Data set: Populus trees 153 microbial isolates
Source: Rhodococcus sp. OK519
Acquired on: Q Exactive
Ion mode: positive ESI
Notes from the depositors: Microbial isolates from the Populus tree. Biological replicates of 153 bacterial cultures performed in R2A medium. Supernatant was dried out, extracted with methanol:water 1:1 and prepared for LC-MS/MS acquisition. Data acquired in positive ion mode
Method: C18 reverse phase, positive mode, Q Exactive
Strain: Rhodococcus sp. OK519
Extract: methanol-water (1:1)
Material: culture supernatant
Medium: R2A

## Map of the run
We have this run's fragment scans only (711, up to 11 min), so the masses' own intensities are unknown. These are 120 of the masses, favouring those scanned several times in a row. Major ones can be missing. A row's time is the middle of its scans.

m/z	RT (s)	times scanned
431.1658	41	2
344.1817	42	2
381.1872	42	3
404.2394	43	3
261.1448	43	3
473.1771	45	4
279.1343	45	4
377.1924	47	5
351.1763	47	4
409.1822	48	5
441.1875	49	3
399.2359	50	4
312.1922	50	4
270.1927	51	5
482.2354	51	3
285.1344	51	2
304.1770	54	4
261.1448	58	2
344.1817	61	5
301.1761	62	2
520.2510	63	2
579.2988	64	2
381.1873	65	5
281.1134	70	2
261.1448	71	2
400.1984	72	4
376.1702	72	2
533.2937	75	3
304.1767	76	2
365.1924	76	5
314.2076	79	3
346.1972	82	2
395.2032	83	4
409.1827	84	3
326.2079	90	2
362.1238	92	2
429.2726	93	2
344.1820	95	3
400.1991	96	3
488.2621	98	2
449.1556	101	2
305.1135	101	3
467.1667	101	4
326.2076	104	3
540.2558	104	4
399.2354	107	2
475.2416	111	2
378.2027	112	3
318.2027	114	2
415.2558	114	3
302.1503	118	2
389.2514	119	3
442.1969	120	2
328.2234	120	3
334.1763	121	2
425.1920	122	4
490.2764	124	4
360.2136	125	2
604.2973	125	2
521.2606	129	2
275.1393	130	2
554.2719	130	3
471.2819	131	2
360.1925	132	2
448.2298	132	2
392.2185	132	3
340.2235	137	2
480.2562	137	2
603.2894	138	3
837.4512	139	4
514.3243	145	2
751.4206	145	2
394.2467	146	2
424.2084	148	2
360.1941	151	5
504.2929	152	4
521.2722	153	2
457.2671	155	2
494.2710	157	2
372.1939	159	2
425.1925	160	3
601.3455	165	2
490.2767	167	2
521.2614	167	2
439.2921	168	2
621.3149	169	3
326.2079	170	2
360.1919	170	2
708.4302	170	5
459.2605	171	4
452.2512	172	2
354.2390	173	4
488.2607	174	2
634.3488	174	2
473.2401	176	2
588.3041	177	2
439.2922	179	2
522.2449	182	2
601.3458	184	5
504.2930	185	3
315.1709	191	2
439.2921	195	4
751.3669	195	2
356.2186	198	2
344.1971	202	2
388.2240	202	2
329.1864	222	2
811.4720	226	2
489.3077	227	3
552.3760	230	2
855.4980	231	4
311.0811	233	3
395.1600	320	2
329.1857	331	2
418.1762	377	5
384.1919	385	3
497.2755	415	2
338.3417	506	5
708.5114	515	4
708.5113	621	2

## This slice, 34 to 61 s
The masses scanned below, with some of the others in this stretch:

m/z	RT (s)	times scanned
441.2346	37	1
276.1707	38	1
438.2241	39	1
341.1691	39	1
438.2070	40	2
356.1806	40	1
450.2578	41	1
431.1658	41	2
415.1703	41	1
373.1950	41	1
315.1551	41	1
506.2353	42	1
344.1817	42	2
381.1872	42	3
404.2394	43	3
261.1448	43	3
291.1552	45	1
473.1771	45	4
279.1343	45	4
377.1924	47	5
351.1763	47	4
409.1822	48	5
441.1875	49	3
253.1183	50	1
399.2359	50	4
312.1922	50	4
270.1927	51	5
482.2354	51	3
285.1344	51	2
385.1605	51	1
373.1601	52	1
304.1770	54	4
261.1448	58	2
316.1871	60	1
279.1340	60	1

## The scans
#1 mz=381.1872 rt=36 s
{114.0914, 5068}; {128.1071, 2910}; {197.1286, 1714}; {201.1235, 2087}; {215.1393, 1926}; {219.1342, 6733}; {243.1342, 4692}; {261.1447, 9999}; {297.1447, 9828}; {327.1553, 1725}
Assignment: Best ion formula, uncertain: C15H29N2O9+.
Annotated peaks: 327.1553 = C15H23N2O6+ loss of 3 H2O; 297.1447 = C14H21N2O5+; 261.1447 = C11H21N2O5+ loss of C4H8O4; 243.1342 = C11H19N2O4+ loss of C4H10O5; 219.1342 = C9H19N2O4+ loss of C6H10O5; 215.1393 = C10H19N2O3+ loss of C5H10O6; 201.1235 = C9H17N2O3+ loss of C6H12O6; 197.1286 = C10H17N2O2+ loss of C5H12O7; 128.1071 = C7H14NO+; 114.0914 = C6H12NO+

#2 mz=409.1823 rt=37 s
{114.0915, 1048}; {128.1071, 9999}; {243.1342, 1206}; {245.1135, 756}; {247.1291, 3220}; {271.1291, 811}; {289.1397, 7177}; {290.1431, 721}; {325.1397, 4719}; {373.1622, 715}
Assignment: Likely formula C16H28N2O10 ([M+H]+, ion C16H29N2O10+).
Annotated peaks: 373.1622 = C16H25N2O8+ loss of 2 H2O; 325.1397 = C15H21N2O6+; 289.1397 = C12H21N2O6+ loss of C4H8O4; 271.1291 = C12H19N2O5+ loss of C4H10O5; 247.1291 = C10H19N2O5+ loss of C6H10O5; 245.1135 = C10H17N2O5+ loss of C6H12O5; 243.1342 = C11H19N2O4+ loss of C5H10O6; 128.1071 = C7H14NO+; 114.0915 = C6H12NO+

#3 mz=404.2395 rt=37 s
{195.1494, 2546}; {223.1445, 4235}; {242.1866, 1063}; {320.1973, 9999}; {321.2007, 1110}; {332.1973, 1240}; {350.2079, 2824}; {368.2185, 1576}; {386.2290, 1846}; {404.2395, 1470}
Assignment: Likely formula C18H33N3O7 ([M+H]+, ion C18H34N3O7+).
Annotated peaks: 404.2395 = C18H34N3O7+ (precursor); 386.2290 = C18H32N3O6+ loss of H2O; 368.2185 = C18H30N3O5+ loss of 2 H2O; 350.2079 = C18H28N3O4+ loss of 3 H2O; 332.1973 = C18H26N3O3+; 320.1973 = C17H26N3O3+; 242.1866 = C12H24N3O2+ loss of C6H10O5; 223.1445 = C12H19N2O2+ loss of C6H15NO5; 195.1494 = C11H19N2O+

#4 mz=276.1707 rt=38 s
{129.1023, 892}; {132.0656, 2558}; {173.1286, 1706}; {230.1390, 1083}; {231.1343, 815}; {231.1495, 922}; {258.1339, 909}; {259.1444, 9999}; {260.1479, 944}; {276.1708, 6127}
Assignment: Ion formula C15H22N3O2+; adduct and structure open. Class: Carboxylic acids and derivatives. A better scan would help confirm this.
Possible structures for C15H21N3O2 [M+H]+ (probability): 3-(4-aminobutyl)-6-benzylpiperazine-2,5-dione, NCCCCC1NC(=O)C(Cc2ccccc2)NC1=O (0.35); other (0.65)
Annotated peaks: 276.1708 = C15H22N3O2+ (precursor); 259.1444 = C15H19N2O2+ loss of NH3; 231.1495 = C14H19N2O+ loss of CH3NO; 173.1286 = C8H17N2O2+ loss of C7H5N; 129.1023 = C6H13N2O+ loss of C9H9NO

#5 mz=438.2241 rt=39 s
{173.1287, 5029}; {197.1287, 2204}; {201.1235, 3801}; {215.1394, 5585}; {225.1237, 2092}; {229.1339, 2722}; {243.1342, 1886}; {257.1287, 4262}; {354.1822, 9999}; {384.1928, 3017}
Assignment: Likely formula C21H31N3O7 ([M+H]+, ion C21H32N3O7+).
Annotated peaks: 384.1928 = C21H26N3O4+ loss of 3 H2O; 354.1822 = C20H24N3O3+; 257.1287 = C15H17N2O2+ loss of C6H15NO5; 243.1342 = C11H19N2O4+ loss of C10H13NO3; 229.1339 = C14H17N2O+; 225.1237 = C11H17N2O3+; 215.1394 = C10H19N2O3+; 201.1235 = C9H17N2O3+; 197.1287 = C10H17N2O2+; 173.1287 = C8H17N2O2+

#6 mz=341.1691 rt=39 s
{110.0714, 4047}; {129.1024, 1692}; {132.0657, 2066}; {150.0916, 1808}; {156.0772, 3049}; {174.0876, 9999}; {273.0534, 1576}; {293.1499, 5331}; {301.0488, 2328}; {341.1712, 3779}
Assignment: Small ions: 174.0876 C6H12N3O3+, 156.0772 C6H10N3O2+, 150.0916 C9H12NO+, 132.0657 C5H10NO3+, 129.1024 C6H13N2O+, 110.0714 C5H8N3+. Commonly read as 110.0714 (histidine immonium), though other structures fit.

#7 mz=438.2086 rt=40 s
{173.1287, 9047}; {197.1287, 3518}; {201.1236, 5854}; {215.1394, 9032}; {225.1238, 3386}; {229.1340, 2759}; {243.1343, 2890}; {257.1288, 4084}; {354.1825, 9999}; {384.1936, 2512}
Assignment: Likely formula C17H31N3O10 ([M+H]+, ion C17H32N3O10+).
Annotated peaks: 257.1288 = C15H17N2O2+; 243.1343 = C11H19N2O4+ loss of C6H13NO6; 229.1340 = C14H17N2O+; 225.1238 = C11H17N2O3+; 215.1394 = C10H19N2O3+; 201.1236 = C9H17N2O3+; 197.1287 = C10H17N2O2+; 173.1287 = C8H17N2O2+

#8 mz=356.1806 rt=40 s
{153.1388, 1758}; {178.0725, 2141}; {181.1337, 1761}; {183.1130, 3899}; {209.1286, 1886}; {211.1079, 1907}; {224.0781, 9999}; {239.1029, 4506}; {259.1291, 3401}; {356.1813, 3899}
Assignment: Likely formula C16H25N3O6 ([M+H]+, ion C16H26N3O6+).
Annotated peaks: 356.1813 = C16H26N3O6+ (precursor); 259.1291 = C11H19N2O5+ loss of C5H7NO; 239.1029 = C11H15N2O4+ loss of C5H11NO2; 211.1079 = C10H15N2O3+ loss of C6H11NO3; 209.1286 = C11H17N2O2+ loss of C5H9NO4; 183.1130 = C9H15N2O2+ loss of C7H11NO4; 181.1337 = C10H17N2O+ loss of C6H9NO5; 153.1388 = C9H17N2+

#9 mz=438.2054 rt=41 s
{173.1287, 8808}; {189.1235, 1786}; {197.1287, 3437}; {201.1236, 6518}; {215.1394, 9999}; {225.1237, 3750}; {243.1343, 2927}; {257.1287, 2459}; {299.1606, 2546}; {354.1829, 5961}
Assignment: Tentative formulas, best first: C21H32N3O5S+ 0.57. The first would be C21H31N3O5S as [M+H]+. If C21H32N3O5S+: fragment formulas: 354.1829 C20H24N3O3+, 299.1606 C14H23N2O5+, 257.1287 C15H17N2O2+, 243.1343 C11H19N2O4+, 225.1237 C11H17N2O3+, 215.1394 C10H19N2O3+, 201.1236 C9H17N2O3+, 197.1287 C10H17N2O2+, 189.1235 C8H17N2O3+, 173.1287 C8H17N2O2+.

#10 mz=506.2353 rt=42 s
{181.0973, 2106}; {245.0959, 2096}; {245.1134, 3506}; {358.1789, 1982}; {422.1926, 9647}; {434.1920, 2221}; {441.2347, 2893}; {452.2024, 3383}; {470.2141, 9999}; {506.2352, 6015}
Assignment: Likely formula C21H35N3O11 ([M+H]+, ion C21H36N3O11+). A better scan would help confirm this.
Annotated peaks: 506.2352 = C21H36N3O11+ (precursor); 470.2141 = C21H32N3O9+ loss of 2 H2O; 452.2024 = C21H30N3O8+ loss of 3 H2O; 434.1920 = C21H28N3O7+; 422.1926 = C20H28N3O7+; 245.1134 = C10H17N2O5+; 245.0959 = C18H13O+; 181.0973 = C9H13N2O2+

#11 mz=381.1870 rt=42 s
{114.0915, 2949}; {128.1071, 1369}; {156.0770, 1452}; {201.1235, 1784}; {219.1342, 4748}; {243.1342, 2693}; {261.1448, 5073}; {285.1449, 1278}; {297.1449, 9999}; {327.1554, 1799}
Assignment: Likely formula C15H28N2O9 ([M+H]+, ion C15H29N2O9+).
Annotated peaks: 327.1554 = C15H23N2O6+ loss of 3 H2O; 297.1449 = C14H21N2O5+; 285.1449 = C13H21N2O5+; 261.1448 = C11H21N2O5+ loss of C4H8O4; 243.1342 = C11H19N2O4+ loss of C4H10O5; 219.1342 = C9H19N2O4+ loss of C6H10O5; 201.1235 = C9H17N2O3+ loss of C6H12O6; 128.1071 = C7H14NO+; 114.0915 = C6H12NO+

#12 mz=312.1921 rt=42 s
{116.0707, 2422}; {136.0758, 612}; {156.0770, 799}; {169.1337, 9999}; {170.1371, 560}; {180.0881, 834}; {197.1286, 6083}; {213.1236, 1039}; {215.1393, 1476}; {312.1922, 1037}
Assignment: Tentatively Pro-Val-Pro, CC(C)C(NC(=O)C1CCCN1)C(=O)N1CCCC1C(=O)O or a related isomer (C15H25N3O4, [M+H]+). Class: Carboxylic acids and derivatives.
Possible structures for C15H25N3O4 [M+H]+ (probability): Pro-Val-Pro, CC(C)C(NC(=O)C1CCCN1)C(=O)N1CCCC1C(=O)O (0.42); Val-pro-pro, CC(C)C(N)C(=O)N1CCCC1C(=O)N1CCCC1C(=O)O (0.11); other (0.47)
Annotated peaks: 312.1922 = C15H26N3O4+ (precursor); 215.1393 = C10H19N2O3+ loss of C5H7NO; 213.1236 = C10H17N2O3+ loss of C5H9NO; 197.1286 = C10H17N2O2+ loss of C5H9NO2; 169.1337 = C9H17N2O+ loss of C6H9NO3; 156.0770 = C6H10N3O2+ loss of C9H16O2; 136.0758 = C8H10NO+ loss of C7H16N2O3; 116.0707 = C5H10NO2+ loss of C10H16N2O2

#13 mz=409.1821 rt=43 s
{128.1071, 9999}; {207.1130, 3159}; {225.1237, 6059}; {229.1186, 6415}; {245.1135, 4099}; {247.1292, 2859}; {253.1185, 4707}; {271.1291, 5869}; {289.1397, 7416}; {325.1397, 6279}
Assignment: Likely formula C16H28N2O10 ([M+H]+, ion C16H29N2O10+).
Annotated peaks: 325.1397 = C15H21N2O6+; 289.1397 = C12H21N2O6+ loss of C4H8O4; 271.1291 = C12H19N2O5+ loss of C4H10O5; 247.1292 = C10H19N2O5+ loss of C6H10O5; 245.1135 = C10H17N2O5+ loss of C6H12O5; 229.1186 = C10H17N2O4+ loss of C6H12O6; 225.1237 = C11H17N2O3+ loss of C5H12O7; 207.1130 = C11H15N2O2+; 128.1071 = C7H14NO+

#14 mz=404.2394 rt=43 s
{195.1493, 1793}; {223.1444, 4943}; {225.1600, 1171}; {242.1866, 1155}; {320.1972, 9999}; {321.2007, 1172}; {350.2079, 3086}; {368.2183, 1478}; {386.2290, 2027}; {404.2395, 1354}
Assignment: Likely formula C18H33N3O7 ([M+H]+, ion C18H34N3O7+).
Annotated peaks: 404.2395 = C18H34N3O7+ (precursor); 386.2290 = C18H32N3O6+ loss of H2O; 368.2183 = C18H30N3O5+ loss of 2 H2O; 350.2079 = C18H28N3O4+ loss of 3 H2O; 320.1972 = C17H26N3O3+; 242.1866 = C12H24N3O2+ loss of C6H10O5; 225.1600 = C12H21N2O2+ loss of C6H13NO5; 223.1444 = C12H19N2O2+ loss of C6H15NO5; 195.1493 = C11H19N2O+

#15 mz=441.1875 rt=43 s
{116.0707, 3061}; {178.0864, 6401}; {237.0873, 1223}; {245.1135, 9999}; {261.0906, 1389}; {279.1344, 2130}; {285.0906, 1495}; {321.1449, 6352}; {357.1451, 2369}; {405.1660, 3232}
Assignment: Likely formula C20H28N2O9 ([M+H]+, ion C20H29N2O9+). A better scan would help confirm this.
Annotated peaks: 405.1660 = C20H25N2O7+ loss of 2 H2O; 357.1451 = C19H21N2O5+; 321.1449 = C16H21N2O5+ loss of C4H8O4; 279.1344 = C14H19N2O4+ loss of C6H10O5; 261.0906 = C18H13O2+; 245.1135 = C10H17N2O5+ loss of C10H12O4; 237.0873 = C11H13N2O4+; 178.0864 = C10H12NO2+; 116.0707 = C5H10NO2+

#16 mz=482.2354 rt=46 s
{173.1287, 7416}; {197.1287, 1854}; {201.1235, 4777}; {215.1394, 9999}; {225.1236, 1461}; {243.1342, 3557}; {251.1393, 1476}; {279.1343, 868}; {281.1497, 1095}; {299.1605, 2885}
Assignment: Best ion formula, uncertain: C19H36N3O11+.
Annotated peaks: 299.1605 = C14H23N2O5+ loss of C5H13NO6; 251.1393 = C13H19N2O3+; 243.1342 = C11H19N2O4+; 225.1236 = C11H17N2O3+; 215.1394 = C10H19N2O3+; 201.1235 = C9H17N2O3+; 197.1287 = C10H17N2O2+; 173.1287 = C8H17N2O2+

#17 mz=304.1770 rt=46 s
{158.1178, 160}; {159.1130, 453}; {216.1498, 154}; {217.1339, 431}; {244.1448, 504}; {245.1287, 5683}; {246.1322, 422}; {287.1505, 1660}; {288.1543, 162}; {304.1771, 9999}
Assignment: Tentatively N=C(N)NCCCC1NC(=O)C(Cc2ccccc2)NC1=O or a related isomer (C15H21N5O2, [M+H]+). Class: Carboxylic acids and derivatives.
Annotated peaks: 304.1771 = C15H22N5O2+ (precursor); 287.1505 = C15H19N4O2+ loss of NH3; 245.1287 = C14H17N2O2+ loss of CH5N3; 244.1448 = C14H18N3O+ loss of CH4N2O; 217.1339 = C13H17N2O+ loss of C2H5N3O; 159.1130 = C7H15N2O2+ loss of C8H7N3

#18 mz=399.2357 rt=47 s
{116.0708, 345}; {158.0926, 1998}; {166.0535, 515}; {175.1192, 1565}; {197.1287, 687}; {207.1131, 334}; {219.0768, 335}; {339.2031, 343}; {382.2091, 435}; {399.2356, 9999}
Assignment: Likely formula C17H30N6O5 ([M+H]+, ion C17H31N6O5+). A better scan would help confirm this.
Annotated peaks: 399.2356 = C17H31N6O5+ (precursor); 382.2091 = C17H28N5O5+ loss of NH3; 339.2031 = C16H27N4O4+ loss of CH4N2O; 219.0768 = C11H11N2O3+; 207.1131 = C11H15N2O2+ loss of C6H16N4O3; 197.1287 = C10H17N2O2+; 175.1192 = C6H15N4O2+; 166.0535 = C11H6N2+•; 158.0926 = C6H12N3O2+; 116.0708 = C5H10NO2+

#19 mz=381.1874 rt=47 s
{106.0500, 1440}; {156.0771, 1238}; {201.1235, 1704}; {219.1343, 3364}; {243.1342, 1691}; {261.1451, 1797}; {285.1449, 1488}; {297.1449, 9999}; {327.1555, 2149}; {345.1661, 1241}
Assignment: Likely formula C15H28N2O9 ([M+H]+, ion C15H29N2O9+).
Annotated peaks: 345.1661 = C15H25N2O7+ loss of 2 H2O; 327.1555 = C15H23N2O6+ loss of 3 H2O; 297.1449 = C14H21N2O5+; 285.1449 = C13H21N2O5+; 261.1451 = C11H21N2O5+ loss of C4H8O4; 243.1342 = C11H19N2O4+ loss of C4H10O5; 219.1343 = C9H19N2O4+ loss of C6H10O5; 201.1235 = C9H17N2O3+ loss of C6H12O6; 106.0500 = C3H8NO3+

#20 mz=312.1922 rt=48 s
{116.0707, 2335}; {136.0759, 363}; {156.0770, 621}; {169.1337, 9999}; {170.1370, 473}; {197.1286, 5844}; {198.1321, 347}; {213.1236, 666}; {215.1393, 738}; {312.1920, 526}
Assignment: Tentatively Pro-Val-Pro, CC(C)C(NC(=O)C1CCCN1)C(=O)N1CCCC1C(=O)O or a related isomer (C15H25N3O4, [M+H]+). Class: Carboxylic acids and derivatives.
Possible structures for C15H25N3O4 [M+H]+ (probability): Pro-Val-Pro, CC(C)C(NC(=O)C1CCCN1)C(=O)N1CCCC1C(=O)O (0.42); Val-pro-pro, CC(C)C(N)C(=O)N1CCCC1C(=O)N1CCCC1C(=O)O (0.11); other (0.47)
Annotated peaks: 312.1920 = C15H26N3O4+ (precursor); 215.1393 = C10H19N2O3+ loss of C5H7NO; 213.1236 = C10H17N2O3+ loss of C5H9NO; 197.1286 = C10H17N2O2+ loss of C5H9NO2; 169.1337 = C9H17N2O+ loss of C6H9NO3; 156.0770 = C6H10N3O2+ loss of C9H16O2; 116.0707 = C5H10NO2+ loss of C10H16N2O2

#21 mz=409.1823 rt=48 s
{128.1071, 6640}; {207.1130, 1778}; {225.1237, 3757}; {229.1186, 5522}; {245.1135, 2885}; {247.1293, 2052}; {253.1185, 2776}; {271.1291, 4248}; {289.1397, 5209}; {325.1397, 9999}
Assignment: Likely formula C16H28N2O10 ([M+H]+, ion C16H29N2O10+).
Annotated peaks: 325.1397 = C15H21N2O6+; 289.1397 = C12H21N2O6+ loss of C4H8O4; 271.1291 = C12H19N2O5+ loss of C4H10O5; 247.1293 = C10H19N2O5+ loss of C6H10O5; 245.1135 = C10H17N2O5+ loss of C6H12O5; 229.1186 = C10H17N2O4+ loss of C6H12O6; 225.1237 = C11H17N2O3+ loss of C5H12O7; 207.1130 = C11H15N2O2+; 128.1071 = C7H14NO+

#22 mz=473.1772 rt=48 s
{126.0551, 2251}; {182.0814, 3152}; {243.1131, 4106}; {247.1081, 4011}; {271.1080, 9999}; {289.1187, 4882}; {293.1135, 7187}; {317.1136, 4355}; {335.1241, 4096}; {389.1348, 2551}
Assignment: Likely formula C20H28N2O11 ([M+H]+, ion C20H29N2O11+).
Annotated peaks: 389.1348 = C19H21N2O7+; 335.1241 = C16H19N2O6+ loss of C4H10O5; 293.1135 = C14H17N2O5+ loss of C6H12O6; 289.1187 = C15H17N2O4+ loss of C5H12O7; 247.1081 = C13H15N2O3+; 243.1131 = C14H15N2O2+; 182.0814 = C9H12NO3+; 126.0551 = C6H8NO2+

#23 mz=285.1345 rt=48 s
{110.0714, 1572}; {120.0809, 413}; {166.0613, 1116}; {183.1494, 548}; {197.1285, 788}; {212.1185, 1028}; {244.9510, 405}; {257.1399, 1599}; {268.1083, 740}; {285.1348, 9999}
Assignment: Tentatively CYCLO(-HIS-PHE), O=C1NC(Cc2cnc[nH]2)C(=O)NC1Cc1ccccc1 or a related isomer (C15H16N4O2, [M+H]+). Class: Carboxylic acids and derivatives.
Annotated peaks: 285.1348 = C15H17N4O2+ (precursor); 268.1083 = C15H14N3O2+ loss of NH3; 257.1399 = C14H17N4O+ loss of CO; 212.1185 = C13H14N3+ loss of C2H3NO2; 166.0613 = C7H8N3O2+ loss of C8H9N; 110.0714 = C5H8N3+ loss of C10H9NO2

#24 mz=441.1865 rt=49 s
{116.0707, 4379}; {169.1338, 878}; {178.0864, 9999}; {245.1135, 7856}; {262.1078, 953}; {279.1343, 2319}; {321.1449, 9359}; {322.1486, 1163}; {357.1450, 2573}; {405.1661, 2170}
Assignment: Likely formula C20H28N2O9 ([M+H]+, ion C20H29N2O9+). A better scan would help confirm this.
Annotated peaks: 405.1661 = C20H25N2O7+ loss of 2 H2O; 357.1450 = C19H21N2O5+; 321.1449 = C16H21N2O5+ loss of C4H8O4; 279.1343 = C14H19N2O4+ loss of C6H10O5; 262.1078 = C14H16NO4+ loss of C6H13NO5; 245.1135 = C10H17N2O5+ loss of C10H12O4; 178.0864 = C10H12NO2+; 169.1338 = C9H17N2O+; 116.0707 = C5H10NO2+

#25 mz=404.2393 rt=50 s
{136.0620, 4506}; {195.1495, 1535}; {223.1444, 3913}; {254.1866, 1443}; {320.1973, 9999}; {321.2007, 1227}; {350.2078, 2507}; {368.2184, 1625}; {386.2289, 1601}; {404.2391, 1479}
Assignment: Likely formula C18H33N3O7 ([M+H]+, ion C18H34N3O7+).
Annotated peaks: 404.2391 = C18H34N3O7+ (precursor); 386.2289 = C18H32N3O6+ loss of H2O; 368.2184 = C18H30N3O5+ loss of 2 H2O; 350.2078 = C18H28N3O4+ loss of 3 H2O; 320.1973 = C17H26N3O3+; 254.1866 = C13H24N3O2+ loss of C5H10O5; 223.1444 = C12H19N2O2+ loss of C6H15NO5; 195.1495 = C11H19N2O+

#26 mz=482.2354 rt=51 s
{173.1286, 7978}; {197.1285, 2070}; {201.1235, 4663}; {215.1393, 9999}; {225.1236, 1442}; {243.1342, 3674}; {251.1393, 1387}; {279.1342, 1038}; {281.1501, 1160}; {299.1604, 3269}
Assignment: Best ion formula, uncertain: C19H36N3O11+.
Annotated peaks: 299.1604 = C14H23N2O5+ loss of C5H13NO6; 251.1393 = C13H19N2O3+; 243.1342 = C11H19N2O4+; 225.1236 = C11H17N2O3+; 215.1393 = C10H19N2O3+; 201.1235 = C9H17N2O3+; 197.1285 = C10H17N2O2+; 173.1286 = C8H17N2O2+

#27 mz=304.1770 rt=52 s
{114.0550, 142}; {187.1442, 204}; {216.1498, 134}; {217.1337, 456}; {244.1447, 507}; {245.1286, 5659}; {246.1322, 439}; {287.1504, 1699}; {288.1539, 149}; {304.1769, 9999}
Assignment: [M+H]+ of C15H21N5O2; probably N=C(N)NCCCC1NC(=O)C(Cc2ccccc2)NC1=O or a near isomer. Class: Carboxylic acids and derivatives.
Annotated peaks: 304.1769 = C15H22N5O2+ (precursor); 287.1504 = C15H19N4O2+ loss of NH3; 245.1286 = C14H17N2O2+ loss of CH5N3; 244.1447 = C14H18N3O+ loss of CH4N2O; 217.1337 = C13H17N2O+ loss of C2H5N3O

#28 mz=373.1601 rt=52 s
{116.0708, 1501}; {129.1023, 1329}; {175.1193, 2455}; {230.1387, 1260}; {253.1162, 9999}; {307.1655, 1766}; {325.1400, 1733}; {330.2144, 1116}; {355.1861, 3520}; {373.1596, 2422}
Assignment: Best ion formula, uncertain: C16H25N2O8+. Another ion of the same compound would help confirm this.
Annotated peaks: 373.1596 = C16H25N2O8+ (precursor); 325.1400 = C15H21N2O6+ loss of CH4O2; 230.1387 = C11H20NO4+ loss of C5H5NO4; 129.1023 = C6H13N2O+; 116.0708 = C5H10NO2+

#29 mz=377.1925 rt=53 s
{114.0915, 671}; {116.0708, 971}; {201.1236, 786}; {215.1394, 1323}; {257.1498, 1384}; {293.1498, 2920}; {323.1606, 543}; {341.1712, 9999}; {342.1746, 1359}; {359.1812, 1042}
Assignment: Likely formula C16H28N2O8 ([M+H]+, ion C16H29N2O8+). Class: Carboxylic acids and derivatives.
Possible structures for C16H28N2O8 [M+H]+ (probability): CC(C)C(NCC(=O)C(O)C(O)C(O)CO)C(=O)N1CCCC1C(=O)O (in silico) (0.12); other (0.88)
Annotated peaks: 359.1812 = C16H27N2O7+ loss of H2O; 341.1712 = C16H25N2O6+ loss of 2 H2O; 323.1606 = C16H23N2O5+ loss of 3 H2O; 293.1498 = C15H21N2O4+; 257.1498 = C12H21N2O4+ loss of C4H8O4; 215.1394 = C10H19N2O3+ loss of C6H10O5; 201.1236 = C9H17N2O3+ loss of C7H12O5; 116.0708 = C5H10NO2+; 114.0915 = C6H12NO+

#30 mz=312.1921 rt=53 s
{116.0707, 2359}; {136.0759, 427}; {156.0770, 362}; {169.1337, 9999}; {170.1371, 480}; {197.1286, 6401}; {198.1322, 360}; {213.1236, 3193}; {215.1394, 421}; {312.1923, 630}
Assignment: Tentatively Pro-Val-Pro, CC(C)C(NC(=O)C1CCCN1)C(=O)N1CCCC1C(=O)O or a related isomer (C15H25N3O4, [M+H]+). Class: Carboxylic acids and derivatives.
Possible structures for C15H25N3O4 [M+H]+ (probability): Pro-Val-Pro, CC(C)C(NC(=O)C1CCCN1)C(=O)N1CCCC1C(=O)O (0.42); Val-pro-pro, CC(C)C(N)C(=O)N1CCCC1C(=O)N1CCCC1C(=O)O (0.11); other (0.47)
Annotated peaks: 312.1923 = C15H26N3O4+ (precursor); 215.1394 = C10H19N2O3+ loss of C5H7NO; 213.1236 = C10H17N2O3+ loss of C5H9NO; 197.1286 = C10H17N2O2+ loss of C5H9NO2; 169.1337 = C9H17N2O+ loss of C6H9NO3; 136.0759 = C8H10NO+ loss of C7H16N2O3; 116.0707 = C5H10NO2+ loss of C10H16N2O2

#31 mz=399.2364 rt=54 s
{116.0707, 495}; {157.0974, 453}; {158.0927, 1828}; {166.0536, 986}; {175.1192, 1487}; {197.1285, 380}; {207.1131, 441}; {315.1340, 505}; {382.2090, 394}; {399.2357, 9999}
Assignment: Likely formula C17H30N6O5 ([M+H]+, ion C17H31N6O5+). A better scan would help confirm this.
Annotated peaks: 399.2357 = C17H31N6O5+ (precursor); 382.2090 = C17H28N5O5+ loss of NH3; 207.1131 = C11H15N2O2+ loss of C6H16N4O3; 197.1285 = C10H17N2O2+; 175.1192 = C6H15N4O2+; 166.0536 = C11H6N2+•; 158.0927 = C6H12N3O2+; 157.0974 = C7H13N2O2+; 116.0707 = C5H10NO2+

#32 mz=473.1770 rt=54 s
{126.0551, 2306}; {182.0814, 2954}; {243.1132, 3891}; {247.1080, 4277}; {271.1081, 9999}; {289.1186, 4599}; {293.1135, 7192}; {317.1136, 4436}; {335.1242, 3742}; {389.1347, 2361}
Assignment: Likely formula C20H28N2O11 ([M+H]+, ion C20H29N2O11+).
Annotated peaks: 389.1347 = C19H21N2O7+; 335.1242 = C16H19N2O6+ loss of C4H10O5; 293.1135 = C14H17N2O5+ loss of C6H12O6; 289.1186 = C15H17N2O4+ loss of C5H12O7; 247.1080 = C13H15N2O3+; 243.1132 = C14H15N2O2+; 182.0814 = C9H12NO3+; 126.0551 = C6H8NO2+

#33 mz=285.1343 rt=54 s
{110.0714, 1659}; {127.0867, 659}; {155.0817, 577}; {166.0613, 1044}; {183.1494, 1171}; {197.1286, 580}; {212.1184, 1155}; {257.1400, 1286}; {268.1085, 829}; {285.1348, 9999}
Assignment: Tentatively CYCLO(-HIS-PHE), O=C1NC(Cc2cnc[nH]2)C(=O)NC1Cc1ccccc1 or a related isomer (C15H16N4O2, [M+H]+). Class: Carboxylic acids and derivatives.
Annotated peaks: 285.1348 = C15H17N4O2+ (precursor); 268.1085 = C15H14N3O2+ loss of NH3; 257.1400 = C14H17N4O+ loss of CO; 212.1184 = C13H14N3+ loss of C2H3NO2; 166.0613 = C7H8N3O2+ loss of C8H9N; 155.0817 = C7H11N2O2+ loss of C8H6N2; 127.0867 = C6H11N2O+ loss of C9H6N2O; 110.0714 = C5H8N3+ loss of C10H9NO2

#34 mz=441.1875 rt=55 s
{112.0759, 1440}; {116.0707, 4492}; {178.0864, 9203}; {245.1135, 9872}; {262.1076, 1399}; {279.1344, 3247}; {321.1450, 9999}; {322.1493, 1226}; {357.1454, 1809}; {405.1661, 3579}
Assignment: Likely formula C20H28N2O9 ([M+H]+, ion C20H29N2O9+). A better scan would help confirm this.
Annotated peaks: 405.1661 = C20H25N2O7+ loss of 2 H2O; 357.1454 = C19H21N2O5+; 321.1450 = C16H21N2O5+ loss of C4H8O4; 279.1344 = C14H19N2O4+ loss of C6H10O5; 262.1076 = C14H16NO4+ loss of C6H13NO5; 245.1135 = C10H17N2O5+ loss of C10H12O4; 178.0864 = C10H12NO2+; 116.0707 = C5H10NO2+; 112.0759 = C6H10NO+

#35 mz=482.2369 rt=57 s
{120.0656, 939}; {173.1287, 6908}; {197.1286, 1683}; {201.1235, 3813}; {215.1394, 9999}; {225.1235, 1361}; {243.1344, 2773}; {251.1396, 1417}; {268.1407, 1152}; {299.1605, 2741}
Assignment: Best ion formula, uncertain: C19H36N3O11+.
Annotated peaks: 299.1605 = C14H23N2O5+ loss of C5H13NO6; 251.1396 = C13H19N2O3+; 243.1344 = C11H19N2O4+; 225.1235 = C11H17N2O3+; 215.1394 = C10H19N2O3+; 201.1235 = C9H17N2O3+; 197.1286 = C10H17N2O2+; 173.1287 = C8H17N2O2+

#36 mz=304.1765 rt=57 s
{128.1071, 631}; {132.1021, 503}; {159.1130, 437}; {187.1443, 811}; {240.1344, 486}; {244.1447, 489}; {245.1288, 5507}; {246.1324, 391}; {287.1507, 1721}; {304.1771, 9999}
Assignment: Tentatively N=C(N)NCCCC1NC(=O)C(Cc2ccccc2)NC1=O or a related isomer (C15H21N5O2, [M+H]+). Class: Carboxylic acids and derivatives.
Annotated peaks: 304.1771 = C15H22N5O2+ (precursor); 287.1507 = C15H19N4O2+ loss of NH3; 245.1288 = C14H17N2O2+ loss of CH5N3; 244.1447 = C14H18N3O+ loss of CH4N2O; 187.1443 = C9H19N2O2+ loss of C6H3N3; 159.1130 = C7H15N2O2+ loss of C8H7N3; 132.1021 = C6H14NO2+ loss of C9H8N4; 128.1071 = C7H14NO+ loss of C8H8N4O

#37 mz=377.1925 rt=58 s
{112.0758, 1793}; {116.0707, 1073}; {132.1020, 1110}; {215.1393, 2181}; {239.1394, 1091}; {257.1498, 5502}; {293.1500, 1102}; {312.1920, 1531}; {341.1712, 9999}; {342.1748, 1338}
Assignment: Likely formula C16H28N2O8 ([M+H]+, ion C16H29N2O8+). A better scan would help confirm this.
Annotated peaks: 341.1712 = C16H25N2O6+ loss of 2 H2O; 293.1500 = C15H21N2O4+; 257.1498 = C12H21N2O4+ loss of C4H8O4; 239.1394 = C12H19N2O3+ loss of C4H10O5; 215.1393 = C10H19N2O3+ loss of C6H10O5; 132.1020 = C6H14NO2+; 116.0707 = C5H10NO2+; 112.0758 = C6H10NO+

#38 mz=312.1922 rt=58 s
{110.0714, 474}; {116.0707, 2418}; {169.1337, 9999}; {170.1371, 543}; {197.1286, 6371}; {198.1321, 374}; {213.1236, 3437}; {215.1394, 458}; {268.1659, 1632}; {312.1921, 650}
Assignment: Tentatively Pro-Val-Pro, CC(C)C(NC(=O)C1CCCN1)C(=O)N1CCCC1C(=O)O or a related isomer (C15H25N3O4, [M+H]+). Class: Carboxylic acids and derivatives.
Possible structures for C15H25N3O4 [M+H]+ (probability): Pro-Val-Pro, CC(C)C(NC(=O)C1CCCN1)C(=O)N1CCCC1C(=O)O (0.42); Val-pro-pro, CC(C)C(N)C(=O)N1CCCC1C(=O)N1CCCC1C(=O)O (0.11); other (0.47)
Annotated peaks: 312.1921 = C15H26N3O4+ (precursor); 268.1659 = C13H22N3O3+ loss of C2H4O; 215.1394 = C10H19N2O3+ loss of C5H7NO; 213.1236 = C10H17N2O3+ loss of C5H9NO; 197.1286 = C10H17N2O2+ loss of C5H9NO2; 169.1337 = C9H17N2O+ loss of C6H9NO3; 116.0707 = C5H10NO2+ loss of C10H16N2O2; 110.0714 = C5H8N3+

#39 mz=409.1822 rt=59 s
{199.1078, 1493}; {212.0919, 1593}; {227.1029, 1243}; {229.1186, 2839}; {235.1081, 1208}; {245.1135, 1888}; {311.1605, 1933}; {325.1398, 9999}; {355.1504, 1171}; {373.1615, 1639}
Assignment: Likely formula C16H28N2O10 ([M+H]+, ion C16H29N2O10+).
Annotated peaks: 373.1615 = C16H25N2O8+ loss of 2 H2O; 355.1504 = C16H23N2O7+ loss of 3 H2O; 325.1398 = C15H21N2O6+; 311.1605 = C15H23N2O5+; 245.1135 = C10H17N2O5+ loss of C6H12O5; 229.1186 = C10H17N2O4+ loss of C6H12O6; 227.1029 = C10H15N2O4+ loss of C6H14O6; 212.0919 = C10H14NO4+ loss of C6H15NO6; 199.1078 = C9H15N2O3+

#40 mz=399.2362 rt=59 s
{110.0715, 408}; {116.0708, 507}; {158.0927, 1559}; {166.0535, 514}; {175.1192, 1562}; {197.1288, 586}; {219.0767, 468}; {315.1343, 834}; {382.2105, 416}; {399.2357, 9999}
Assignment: Likely formula C17H30N6O5 ([M+H]+, ion C17H31N6O5+). A better scan would help confirm this.
Annotated peaks: 399.2357 = C17H31N6O5+ (precursor); 219.0767 = C11H11N2O3+; 197.1288 = C10H17N2O2+; 175.1192 = C6H15N4O2+; 166.0535 = C11H6N2+•; 158.0927 = C6H12N3O2+; 116.0708 = C5H10NO2+; 110.0715 = C5H8N3+

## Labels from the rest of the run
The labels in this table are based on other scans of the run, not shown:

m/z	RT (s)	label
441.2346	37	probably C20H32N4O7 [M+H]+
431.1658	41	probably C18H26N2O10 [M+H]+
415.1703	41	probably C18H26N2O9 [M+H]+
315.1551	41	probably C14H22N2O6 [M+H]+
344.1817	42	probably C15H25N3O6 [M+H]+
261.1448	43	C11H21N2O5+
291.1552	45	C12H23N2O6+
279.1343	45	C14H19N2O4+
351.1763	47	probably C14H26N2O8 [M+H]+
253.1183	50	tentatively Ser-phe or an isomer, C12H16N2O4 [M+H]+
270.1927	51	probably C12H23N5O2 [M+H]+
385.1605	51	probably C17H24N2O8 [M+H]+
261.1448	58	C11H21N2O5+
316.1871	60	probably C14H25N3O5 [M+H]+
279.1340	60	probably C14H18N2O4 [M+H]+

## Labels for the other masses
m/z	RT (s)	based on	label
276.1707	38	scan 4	probably C15H22N3O2+
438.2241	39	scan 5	probably C21H31N3O7 [M+H]+
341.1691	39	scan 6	unknown
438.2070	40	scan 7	probably C17H31N3O10 [M+H]+
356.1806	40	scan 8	probably C16H25N3O6 [M+H]+
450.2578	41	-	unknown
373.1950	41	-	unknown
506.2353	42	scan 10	probably C21H35N3O11 [M+H]+
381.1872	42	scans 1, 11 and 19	probably C15H28N2O9 [M+H]+
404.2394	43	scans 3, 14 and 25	probably C18H33N3O7 [M+H]+
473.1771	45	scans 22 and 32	probably C20H28N2O11 [M+H]+
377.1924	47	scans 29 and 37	probably C16H28N2O8 [M+H]+
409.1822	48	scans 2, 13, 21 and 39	probably C16H28N2O10 [M+H]+
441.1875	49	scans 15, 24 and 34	probably C20H28N2O9 [M+H]+
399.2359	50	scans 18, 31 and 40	probably C17H30N6O5 [M+H]+
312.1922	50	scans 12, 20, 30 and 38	tentatively Pro-Val-Pro or an isomer, C15H25N3O4 [M+H]+
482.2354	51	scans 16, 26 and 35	tentatively C19H36N3O11+
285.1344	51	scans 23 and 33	tentatively CYCLO(-HIS-PHE) or an isomer, C15H16N4O2 [M+H]+
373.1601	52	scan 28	tentatively C16H25N2O8+
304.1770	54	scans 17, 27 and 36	likely N=C(N)NCCCC1NC(=O)C(Cc2ccccc2)NC1=O or an isomer, C15H21N5O2 [M+H]+